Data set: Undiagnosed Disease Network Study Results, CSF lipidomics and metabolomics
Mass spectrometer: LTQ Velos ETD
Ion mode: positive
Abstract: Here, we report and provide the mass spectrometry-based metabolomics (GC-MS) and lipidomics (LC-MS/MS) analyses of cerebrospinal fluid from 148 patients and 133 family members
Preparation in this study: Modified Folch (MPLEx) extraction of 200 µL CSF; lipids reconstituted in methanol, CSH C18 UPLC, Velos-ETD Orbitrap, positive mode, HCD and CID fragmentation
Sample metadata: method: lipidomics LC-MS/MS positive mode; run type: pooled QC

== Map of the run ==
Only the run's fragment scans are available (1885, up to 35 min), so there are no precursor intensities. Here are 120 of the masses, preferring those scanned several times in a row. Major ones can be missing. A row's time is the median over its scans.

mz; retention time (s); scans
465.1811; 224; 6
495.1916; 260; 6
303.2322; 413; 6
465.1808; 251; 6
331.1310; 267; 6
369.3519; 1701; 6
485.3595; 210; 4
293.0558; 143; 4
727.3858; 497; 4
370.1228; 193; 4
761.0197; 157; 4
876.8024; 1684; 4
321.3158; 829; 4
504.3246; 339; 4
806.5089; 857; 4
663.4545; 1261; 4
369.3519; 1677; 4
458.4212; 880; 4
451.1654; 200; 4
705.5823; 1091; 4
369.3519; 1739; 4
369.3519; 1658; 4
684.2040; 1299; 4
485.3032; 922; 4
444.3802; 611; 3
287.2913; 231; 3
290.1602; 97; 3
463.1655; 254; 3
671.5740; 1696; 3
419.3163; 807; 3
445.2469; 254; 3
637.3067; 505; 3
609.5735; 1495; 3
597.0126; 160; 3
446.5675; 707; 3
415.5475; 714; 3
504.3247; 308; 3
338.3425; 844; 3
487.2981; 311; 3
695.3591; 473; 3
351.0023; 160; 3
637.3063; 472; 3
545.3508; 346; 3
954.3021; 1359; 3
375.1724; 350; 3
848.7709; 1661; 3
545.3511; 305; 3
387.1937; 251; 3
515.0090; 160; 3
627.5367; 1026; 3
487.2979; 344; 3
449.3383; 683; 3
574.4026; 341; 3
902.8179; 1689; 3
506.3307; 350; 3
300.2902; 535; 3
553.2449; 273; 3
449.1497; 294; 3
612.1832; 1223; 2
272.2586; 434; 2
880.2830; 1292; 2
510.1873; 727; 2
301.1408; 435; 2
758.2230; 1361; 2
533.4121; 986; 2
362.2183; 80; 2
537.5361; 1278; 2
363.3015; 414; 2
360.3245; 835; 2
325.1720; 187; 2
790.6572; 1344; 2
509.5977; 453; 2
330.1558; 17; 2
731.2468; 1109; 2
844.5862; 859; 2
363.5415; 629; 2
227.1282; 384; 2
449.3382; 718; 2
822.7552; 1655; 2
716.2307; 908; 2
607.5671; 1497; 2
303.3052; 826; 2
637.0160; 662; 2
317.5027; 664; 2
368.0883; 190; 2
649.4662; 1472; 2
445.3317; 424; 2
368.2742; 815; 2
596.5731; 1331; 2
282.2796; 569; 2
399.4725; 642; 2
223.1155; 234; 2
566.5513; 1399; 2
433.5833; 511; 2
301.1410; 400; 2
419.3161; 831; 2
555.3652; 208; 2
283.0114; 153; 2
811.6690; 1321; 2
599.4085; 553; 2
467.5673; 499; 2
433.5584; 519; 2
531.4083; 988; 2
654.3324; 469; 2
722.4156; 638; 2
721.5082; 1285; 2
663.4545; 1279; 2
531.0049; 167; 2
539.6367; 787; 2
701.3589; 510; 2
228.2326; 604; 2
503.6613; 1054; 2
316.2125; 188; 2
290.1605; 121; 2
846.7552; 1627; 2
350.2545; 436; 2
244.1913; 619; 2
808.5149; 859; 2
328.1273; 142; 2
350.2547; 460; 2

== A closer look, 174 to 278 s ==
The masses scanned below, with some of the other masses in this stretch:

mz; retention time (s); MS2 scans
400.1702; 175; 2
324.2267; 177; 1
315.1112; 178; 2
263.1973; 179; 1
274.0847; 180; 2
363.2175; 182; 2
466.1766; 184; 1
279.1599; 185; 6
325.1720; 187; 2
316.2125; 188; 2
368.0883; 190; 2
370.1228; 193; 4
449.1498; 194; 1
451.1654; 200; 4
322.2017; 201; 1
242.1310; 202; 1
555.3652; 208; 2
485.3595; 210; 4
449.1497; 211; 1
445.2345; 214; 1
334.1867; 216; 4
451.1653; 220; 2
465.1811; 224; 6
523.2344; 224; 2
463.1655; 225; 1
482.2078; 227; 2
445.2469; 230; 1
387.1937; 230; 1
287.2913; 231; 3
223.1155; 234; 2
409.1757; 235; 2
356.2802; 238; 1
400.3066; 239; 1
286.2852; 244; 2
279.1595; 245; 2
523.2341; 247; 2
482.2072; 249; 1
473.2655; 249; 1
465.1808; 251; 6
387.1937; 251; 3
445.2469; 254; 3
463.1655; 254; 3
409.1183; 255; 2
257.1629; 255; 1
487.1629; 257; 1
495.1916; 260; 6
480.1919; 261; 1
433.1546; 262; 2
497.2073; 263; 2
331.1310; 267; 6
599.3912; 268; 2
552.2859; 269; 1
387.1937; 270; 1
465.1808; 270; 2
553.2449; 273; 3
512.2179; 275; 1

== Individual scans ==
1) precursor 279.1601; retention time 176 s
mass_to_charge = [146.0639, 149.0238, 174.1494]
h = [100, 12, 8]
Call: Best ion formula, uncertain: C16H23O4+. This scan alone may not settle the call.

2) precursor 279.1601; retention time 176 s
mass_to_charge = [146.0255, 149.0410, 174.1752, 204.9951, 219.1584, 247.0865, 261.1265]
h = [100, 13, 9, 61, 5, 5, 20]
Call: Best ion formula, uncertain: C16H23O4+. This scan alone may not settle the call. Much of the strong signal is not assigned to this ion.

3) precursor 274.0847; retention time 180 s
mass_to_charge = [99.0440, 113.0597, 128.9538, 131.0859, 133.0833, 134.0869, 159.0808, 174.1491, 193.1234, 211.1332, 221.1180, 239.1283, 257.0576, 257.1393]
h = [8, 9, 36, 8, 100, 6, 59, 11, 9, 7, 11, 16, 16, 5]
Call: Mass differences fit NH3 to 257.0576. By mass alone: 131.0859 C10H11+, 113.0597 C6H9O2+, 99.0440 C5H7O2+. No formula scored well. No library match.

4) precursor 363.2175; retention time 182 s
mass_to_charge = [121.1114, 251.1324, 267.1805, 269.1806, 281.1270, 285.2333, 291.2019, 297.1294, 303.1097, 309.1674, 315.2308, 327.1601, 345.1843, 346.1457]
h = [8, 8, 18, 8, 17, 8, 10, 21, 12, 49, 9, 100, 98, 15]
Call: Ion formula C21H31O5+; adduct and structure open. This scan alone may not settle the call. Much of the strong signal is not assigned to this ion.

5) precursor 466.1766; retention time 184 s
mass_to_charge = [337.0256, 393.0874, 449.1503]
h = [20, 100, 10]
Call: Tentative formulas, best first: C28H24N3O4+ 0.80. Under C28H24N3O4+: fragment formulas: 449.1503 C28H21N2O4+, 393.0874 C24H13N2O4+. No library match.

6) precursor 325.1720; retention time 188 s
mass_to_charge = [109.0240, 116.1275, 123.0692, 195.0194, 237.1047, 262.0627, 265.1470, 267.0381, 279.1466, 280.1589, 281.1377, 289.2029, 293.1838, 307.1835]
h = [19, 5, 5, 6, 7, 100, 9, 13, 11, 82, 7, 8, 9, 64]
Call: Ion formula C20H22FN2O+; adduct and structure open. This scan alone may not settle the call.

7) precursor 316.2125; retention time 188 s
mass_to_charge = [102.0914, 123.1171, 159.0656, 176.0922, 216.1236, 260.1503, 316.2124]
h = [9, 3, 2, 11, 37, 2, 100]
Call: [M+H]+ of C16H29NO5; best candidate, uncertain: COC(=O)CCC(=O)OCCN1C(C)(C)CC(O)CC1(C)C.
Candidates for C16H29NO5 [M+H]+, with the chance of each: COC(=O)CCC(=O)OCCN1C(C)(C)CC(O)CC1(C)C: 0.64 | C=C(CC(=O)OC)OOCCN1C(C)(C)CC(O)CC1(C)C: 0.06 | COC(=O)CCC(=O)OCCN1C(C)(C)CCC(O)C1(C)C: 0.03 | something else: 0.27
Assigned peaks: 102.0914: C5H12NO+ | 123.1171: C9H15+ loss of C7H15NO5 | 159.0656: C7H11O4+ loss of C9H19NO | 176.0922: C7H14NO4+ loss of C9H16O | 216.1236: C10H18NO4+ loss of C6H12O | 260.1503: C12H22NO5+ loss of C4H8 | 316.2124: precursor

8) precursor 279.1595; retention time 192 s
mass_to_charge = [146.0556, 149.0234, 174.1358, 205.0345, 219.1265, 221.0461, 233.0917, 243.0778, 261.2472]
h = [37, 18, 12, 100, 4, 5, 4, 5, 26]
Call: Best ion formula, uncertain: C16H23O4+. Much of the strong signal is not assigned to this ion.

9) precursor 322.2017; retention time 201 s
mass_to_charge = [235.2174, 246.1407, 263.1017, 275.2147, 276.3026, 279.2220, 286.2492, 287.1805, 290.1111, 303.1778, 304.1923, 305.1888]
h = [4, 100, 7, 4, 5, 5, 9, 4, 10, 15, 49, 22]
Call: Best ion formula, uncertain: C18H28NO4+.

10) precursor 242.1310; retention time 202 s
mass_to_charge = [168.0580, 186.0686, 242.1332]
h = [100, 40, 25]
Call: Likely threo-Dihydrobupropion, CC(NC(C)(C)C)C(O)c1cccc(Cl)c1 (C13H20ClNO, [M+H]+). Class: Benzene and substituted derivatives.
Candidates for C13H20ClNO [M+H]+, with the chance of each: threo-Dihydrobupropion, CC(NC(C)(C)C)C(O)c1cccc(Cl)c1: 0.78 | something else: 0.22
Assigned peaks: 168.0580: C9H11ClN+ loss of C4H10O | 186.0686: C9H13ClNO+ loss of C4H8 | 242.1332: precursor

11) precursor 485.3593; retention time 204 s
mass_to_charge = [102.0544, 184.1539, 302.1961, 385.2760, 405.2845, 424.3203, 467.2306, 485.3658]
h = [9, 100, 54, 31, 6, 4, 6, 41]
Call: Best ion formula, uncertain: C26H49N2O6+. This scan alone may not settle the call.

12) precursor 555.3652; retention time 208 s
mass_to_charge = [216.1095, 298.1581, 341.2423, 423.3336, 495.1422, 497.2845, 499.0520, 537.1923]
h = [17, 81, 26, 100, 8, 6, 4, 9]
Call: Likely formula C29H50N2O8 ([M+H]+, ion C29H51N2O8+). This scan alone may not settle the call.
Assigned peaks: 298.1581: C19H22O3+• | 423.3336: C22H47O7+ loss of C7H4N2O

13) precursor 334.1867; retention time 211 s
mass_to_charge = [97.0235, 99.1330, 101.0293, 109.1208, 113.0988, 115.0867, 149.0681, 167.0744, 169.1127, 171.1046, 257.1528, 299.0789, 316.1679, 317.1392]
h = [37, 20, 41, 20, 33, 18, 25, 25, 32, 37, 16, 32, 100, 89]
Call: Ion formula C15H28NO7+; adduct and structure open. This scan alone may not settle the call. Much of the strong signal is not assigned to this ion.

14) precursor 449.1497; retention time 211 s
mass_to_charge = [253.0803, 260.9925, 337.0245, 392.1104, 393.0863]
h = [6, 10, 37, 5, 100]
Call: Mass differences fit C4H8 to 393.0863. Tentative formulas, best first: C20H25N4O6S+ 0.33. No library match.

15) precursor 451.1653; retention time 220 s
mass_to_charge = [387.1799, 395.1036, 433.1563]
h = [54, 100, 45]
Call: Mass differences fit H2O to 433.1563, C4H8 to 395.1036. Tentative formulas, best first: C20H27N4O6S+ 0.46. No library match.

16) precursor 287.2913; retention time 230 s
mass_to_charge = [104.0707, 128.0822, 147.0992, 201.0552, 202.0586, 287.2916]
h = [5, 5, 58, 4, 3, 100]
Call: No formula scored well. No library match.

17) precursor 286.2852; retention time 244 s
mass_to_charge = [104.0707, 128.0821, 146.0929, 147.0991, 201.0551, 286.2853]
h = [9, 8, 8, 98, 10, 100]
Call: No formula scored well. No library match.

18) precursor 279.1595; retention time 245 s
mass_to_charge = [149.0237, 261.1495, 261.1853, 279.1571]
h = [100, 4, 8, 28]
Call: Likely formula C16H22O4 ([M+H]+, ion C16H23O4+). Class: Benzene and substituted derivatives.
Assigned peaks: 149.0237: C8H5O3+ loss of C8H18O | 261.1495: C16H21O3+ loss of H2O | 279.1571: precursor

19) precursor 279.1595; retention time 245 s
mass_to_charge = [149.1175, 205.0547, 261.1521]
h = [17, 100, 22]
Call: Best ion formula, uncertain: C16H23O4+. Much of the strong signal is not assigned to this ion.

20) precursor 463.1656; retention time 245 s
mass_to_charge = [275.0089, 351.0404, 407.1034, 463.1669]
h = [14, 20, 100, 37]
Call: Mass differences fit C4H8 to 407.1034. Tentative formulas, best first: C29H23N2O4+ 0.46. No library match.

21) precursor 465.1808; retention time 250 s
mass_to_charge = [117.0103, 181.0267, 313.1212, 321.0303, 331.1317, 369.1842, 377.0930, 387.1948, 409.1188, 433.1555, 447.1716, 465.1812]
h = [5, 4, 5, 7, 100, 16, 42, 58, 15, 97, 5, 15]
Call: Mass differences fit CH4O to 433.1555, C4H8 to 409.1188. Tentative formulas, best first: C20H35O8P2+ 0.63. Top candidate: [M+H]+ of C20H34O8P2. Under C20H35O8P2+: assigned product ions: 447.1716 C20H33O7P2+, 433.1555 C19H31O7P2+, 409.1188 C16H27O8P2+, 377.0930 C15H23O7P2+, 369.1842 C19H30O5P+, 321.0303 C11H15O7P2+, 313.1212 C15H22O5P+, 181.0267 C5H10O5P+. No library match.

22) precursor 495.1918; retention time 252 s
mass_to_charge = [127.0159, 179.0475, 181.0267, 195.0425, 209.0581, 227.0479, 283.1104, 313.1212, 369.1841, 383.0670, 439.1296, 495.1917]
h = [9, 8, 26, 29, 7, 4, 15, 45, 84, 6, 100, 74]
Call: Mass differences fit C4H8 to 439.1296. Tentative formulas, best first: C21H37O9P2+ 0.83. Top candidate: [M+H]+ of C21H36O9P2. Under C21H37O9P2+: assigned ions: 439.1296 C17H29O9P2+, 383.0670 C13H21O9P2+, 369.1841 C19H30O5P+, 313.1212 C15H22O5P+, 283.1104 C14H20O4P+, 227.0479 C10H12O4P+, 209.0581 C7H14O5P+, 195.0425 C6H12O5P+, 181.0267 C5H10O5P+, 179.0475 C6H12O4P+, 127.0159 C2H8O4P+. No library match.

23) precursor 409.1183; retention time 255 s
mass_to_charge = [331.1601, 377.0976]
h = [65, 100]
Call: Likely metal adduct ion. This scan alone may not settle the call.

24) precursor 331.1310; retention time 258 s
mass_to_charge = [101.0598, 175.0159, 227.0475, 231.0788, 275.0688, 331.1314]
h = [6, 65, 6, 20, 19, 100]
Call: Best ion formula, uncertain: C15H24O6P+.
Candidates for C15H23O6P [M+H]+, with the chance of each: CCCCOP(=O)(OCC1(CO)COC1)Oc1ccccc1 (in silico): 0.15 | something else: 0.85
Assigned peaks: 101.0598: C5H9O2+ | 175.0159: C6H8O4P+ loss of C9H16O2 | 227.0475: C10H12O4P+ loss of C5H12O2 | 231.0788: C10H16O4P+ loss of C5H8O2 | 275.0688: C11H16O6P+ loss of C4H8 | 331.1314: precursor

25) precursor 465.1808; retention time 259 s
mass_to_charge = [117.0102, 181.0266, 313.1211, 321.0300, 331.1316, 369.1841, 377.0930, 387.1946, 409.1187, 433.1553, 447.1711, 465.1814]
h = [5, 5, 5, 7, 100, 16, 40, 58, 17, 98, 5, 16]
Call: Mass differences fit CH4O to 433.1553, C4H8 to 409.1187. Tentative formulas, best first: C20H35O8P2+ 0.66. Top candidate: [M+H]+ of C20H34O8P2. Under C20H35O8P2+: fragment formulas: 447.1711 C20H33O7P2+, 433.1553 C19H31O7P2+, 409.1187 C16H27O8P2+, 377.0930 C15H23O7P2+, 369.1841 C19H30O5P+, 321.0300 C11H15O7P2+, 313.1211 C15H22O5P+, 181.0266 C5H10O5P+. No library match.

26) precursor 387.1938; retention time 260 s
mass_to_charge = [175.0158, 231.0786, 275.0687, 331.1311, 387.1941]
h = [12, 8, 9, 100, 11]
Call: Mass differences fit C4H8 to 331.1311. Tentative formulas, best first: C19H32O6P+ 0.58; C24H28NaO3+ 0.09. Under C19H32O6P+: assigned product ions: 331.1311 C15H24O6P+, 275.0687 C11H16O6P+, 231.0786 C10H16O4P+, 175.0158 C6H8O4P+. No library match.

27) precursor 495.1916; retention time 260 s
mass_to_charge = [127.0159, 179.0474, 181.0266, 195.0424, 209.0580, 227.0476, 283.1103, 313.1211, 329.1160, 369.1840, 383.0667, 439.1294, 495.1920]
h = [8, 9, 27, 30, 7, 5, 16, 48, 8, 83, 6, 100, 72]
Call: Mass differences fit C4H8 to 439.1294. Tentative formulas, best first: C21H37O9P2+ 0.83. Top candidate: [M+H]+ of C21H36O9P2. Under C21H37O9P2+: assigned ions: 439.1294 C17H29O9P2+, 383.0667 C13H21O9P2+, 369.1840 C19H30O5P+, 329.1160 C15H22O6P+, 313.1211 C15H22O5P+, 283.1103 C14H20O4P+, 227.0476 C10H12O4P+, 209.0580 C7H14O5P+, 195.0424 C6H12O5P+, 181.0266 C5H10O5P+, 179.0474 C6H12O4P+, 127.0159 C2H8O4P+. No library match.

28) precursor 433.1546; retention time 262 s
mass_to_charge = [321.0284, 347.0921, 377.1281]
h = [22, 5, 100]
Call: Tentative formulas, best first: C21H26N2O6P+ 0.10. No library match.

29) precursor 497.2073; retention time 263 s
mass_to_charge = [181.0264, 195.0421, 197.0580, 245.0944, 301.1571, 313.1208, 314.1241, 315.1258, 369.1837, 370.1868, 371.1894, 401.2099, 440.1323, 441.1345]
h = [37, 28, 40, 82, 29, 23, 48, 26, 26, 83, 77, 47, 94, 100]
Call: Best ion formula, uncertain: C25H30ClN6O3+. This scan alone may not settle the call.
Assigned peaks: 197.0580: C9H5N6+ | 245.0944: C12H18ClO3+ | 313.1208: C20H15N3O+• | 370.1868: C19H24N5O3+ loss of C6H6ClN | 371.1894: C22H28ClN2O+ loss of C3H2N4O2

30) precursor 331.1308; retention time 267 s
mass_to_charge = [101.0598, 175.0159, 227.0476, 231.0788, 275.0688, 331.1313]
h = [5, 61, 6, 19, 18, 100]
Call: Best ion formula, uncertain: C15H24O6P+.
Candidates for C15H23O6P [M+H]+, with the chance of each: CCCCOP(=O)(OCC1(CO)COC1)Oc1ccccc1 (in silico): 0.15 | something else: 0.85
Assigned peaks: 101.0598: C5H9O2+ | 175.0159: C6H8O4P+ loss of C9H16O2 | 227.0476: C10H12O4P+ loss of C5H12O2 | 231.0788: C10H16O4P+ loss of C5H8O2 | 275.0688: C11H16O6P+ loss of C4H8 | 331.1313: precursor

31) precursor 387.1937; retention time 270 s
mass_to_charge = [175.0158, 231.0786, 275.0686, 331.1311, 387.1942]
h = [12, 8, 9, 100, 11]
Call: Mass differences fit C4H8 to 331.1311. Tentative formulas, best first: C19H32O6P+ 0.58; C24H28NaO3+ 0.09. Under C19H32O6P+: assigned product ions: 331.1311 C15H24O6P+, 275.0686 C11H16O6P+, 231.0786 C10H16O4P+, 175.0158 C6H8O4P+. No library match.

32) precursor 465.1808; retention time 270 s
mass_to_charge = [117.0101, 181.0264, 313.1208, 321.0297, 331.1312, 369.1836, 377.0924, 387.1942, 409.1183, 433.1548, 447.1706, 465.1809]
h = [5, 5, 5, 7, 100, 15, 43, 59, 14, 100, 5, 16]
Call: Mass differences fit CH4O to 433.1548, C4H8 to 409.1183. Tentative formulas, best first: C20H35O8P2+ 0.66. Top candidate: [M+H]+ of C20H34O8P2. Under C20H35O8P2+: assigned ions: 447.1706 C20H33O7P2+, 433.1548 C19H31O7P2+, 409.1183 C16H27O8P2+, 377.0924 C15H23O7P2+, 369.1836 C19H30O5P+, 321.0297 C11H15O7P2+, 313.1208 C15H22O5P+, 181.0264 C5H10O5P+. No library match.

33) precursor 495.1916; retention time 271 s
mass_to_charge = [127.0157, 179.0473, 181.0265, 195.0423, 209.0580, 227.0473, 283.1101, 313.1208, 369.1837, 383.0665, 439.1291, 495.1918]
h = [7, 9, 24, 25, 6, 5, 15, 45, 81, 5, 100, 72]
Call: Mass differences fit C4H8 to 439.1291. Tentative formulas, best first: C21H37O9P2+ 0.83. Top candidate: [M+H]+ of C21H36O9P2. Under C21H37O9P2+: fragments: 439.1291 C17H29O9P2+, 383.0665 C13H21O9P2+, 369.1837 C19H30O5P+, 313.1208 C15H22O5P+, 283.1101 C14H20O4P+, 227.0473 C10H12O4P+, 209.0580 C7H14O5P+, 195.0423 C6H12O5P+, 181.0265 C5H10O5P+, 179.0473 C6H12O4P+, 127.0157 C2H8O4P+. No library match.

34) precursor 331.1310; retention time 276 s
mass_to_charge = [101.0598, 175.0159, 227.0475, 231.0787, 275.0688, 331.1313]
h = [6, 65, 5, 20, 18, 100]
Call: Best ion formula, uncertain: C15H24O6P+.
Candidates for C15H23O6P [M+H]+, with the chance of each: CCCCOP(=O)(OCC1(CO)COC1)Oc1ccccc1 (in silico): 0.15 | something else: 0.85
Assigned peaks: 101.0598: C5H9O2+ | 175.0159: C6H8O4P+ loss of C9H16O2 | 227.0475: C10H12O4P+ loss of C5H12O2 | 231.0787: C10H16O4P+ loss of C5H8O2 | 275.0688: C11H16O6P+ loss of C4H8 | 331.1313: precursor

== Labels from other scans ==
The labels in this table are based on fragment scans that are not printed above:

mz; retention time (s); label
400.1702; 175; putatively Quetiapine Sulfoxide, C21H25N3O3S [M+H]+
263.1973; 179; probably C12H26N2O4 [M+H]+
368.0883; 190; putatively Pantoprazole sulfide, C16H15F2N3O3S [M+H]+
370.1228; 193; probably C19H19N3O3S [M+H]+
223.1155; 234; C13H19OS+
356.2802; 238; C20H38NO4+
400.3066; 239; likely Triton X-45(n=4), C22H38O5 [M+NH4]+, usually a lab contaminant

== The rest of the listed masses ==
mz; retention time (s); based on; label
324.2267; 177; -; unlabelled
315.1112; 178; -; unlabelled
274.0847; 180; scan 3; unlabelled
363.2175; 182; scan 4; probably C21H31O5+ (the spectrum may be mixed)
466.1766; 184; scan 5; unlabelled
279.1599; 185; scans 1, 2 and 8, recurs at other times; tentatively C16H23O4+ (perhaps background, or a peak's tail)
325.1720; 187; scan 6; probably C20H22FN2O+
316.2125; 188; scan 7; tentatively COC(=O)CCC(=O)OCCN1C(C)(C)CC(O)CC1(C)C, C16H29NO5 [M+H]+, usually a lab contaminant
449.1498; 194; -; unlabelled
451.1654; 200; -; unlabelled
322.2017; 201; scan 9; tentatively C18H28NO4+
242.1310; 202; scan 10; likely threo-Dihydrobupropion, C13H20ClNO [M+H]+
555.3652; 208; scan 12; probably C29H50N2O8 [M+H]+
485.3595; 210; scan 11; tentatively C26H49N2O6+
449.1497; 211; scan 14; unlabelled
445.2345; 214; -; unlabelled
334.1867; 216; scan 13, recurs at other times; probably C15H28NO7+ (the spectrum may be mixed) (perhaps background, or a peak's tail)
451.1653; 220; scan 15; unlabelled
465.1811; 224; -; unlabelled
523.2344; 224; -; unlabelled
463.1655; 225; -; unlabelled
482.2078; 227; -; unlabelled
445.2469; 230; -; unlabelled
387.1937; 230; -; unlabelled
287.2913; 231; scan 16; unlabelled
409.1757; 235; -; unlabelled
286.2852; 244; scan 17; unlabelled
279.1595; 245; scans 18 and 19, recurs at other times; probably C16H22O4 [M+H]+ (perhaps background, or a peak's tail)
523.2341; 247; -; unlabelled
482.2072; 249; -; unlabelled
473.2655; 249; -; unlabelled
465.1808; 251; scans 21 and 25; unlabelled
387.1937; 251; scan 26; unlabelled
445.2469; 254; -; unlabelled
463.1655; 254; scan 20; unlabelled
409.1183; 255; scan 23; probably a metal adduct ion
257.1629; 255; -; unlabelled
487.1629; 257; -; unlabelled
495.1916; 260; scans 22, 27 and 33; unlabelled
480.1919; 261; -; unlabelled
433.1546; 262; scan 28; unlabelled
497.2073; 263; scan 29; tentatively C25H30ClN6O3+
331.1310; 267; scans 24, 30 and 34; tentatively C15H24O6P+
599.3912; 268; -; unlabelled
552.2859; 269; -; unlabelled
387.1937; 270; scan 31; unlabelled
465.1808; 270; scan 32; unlabelled
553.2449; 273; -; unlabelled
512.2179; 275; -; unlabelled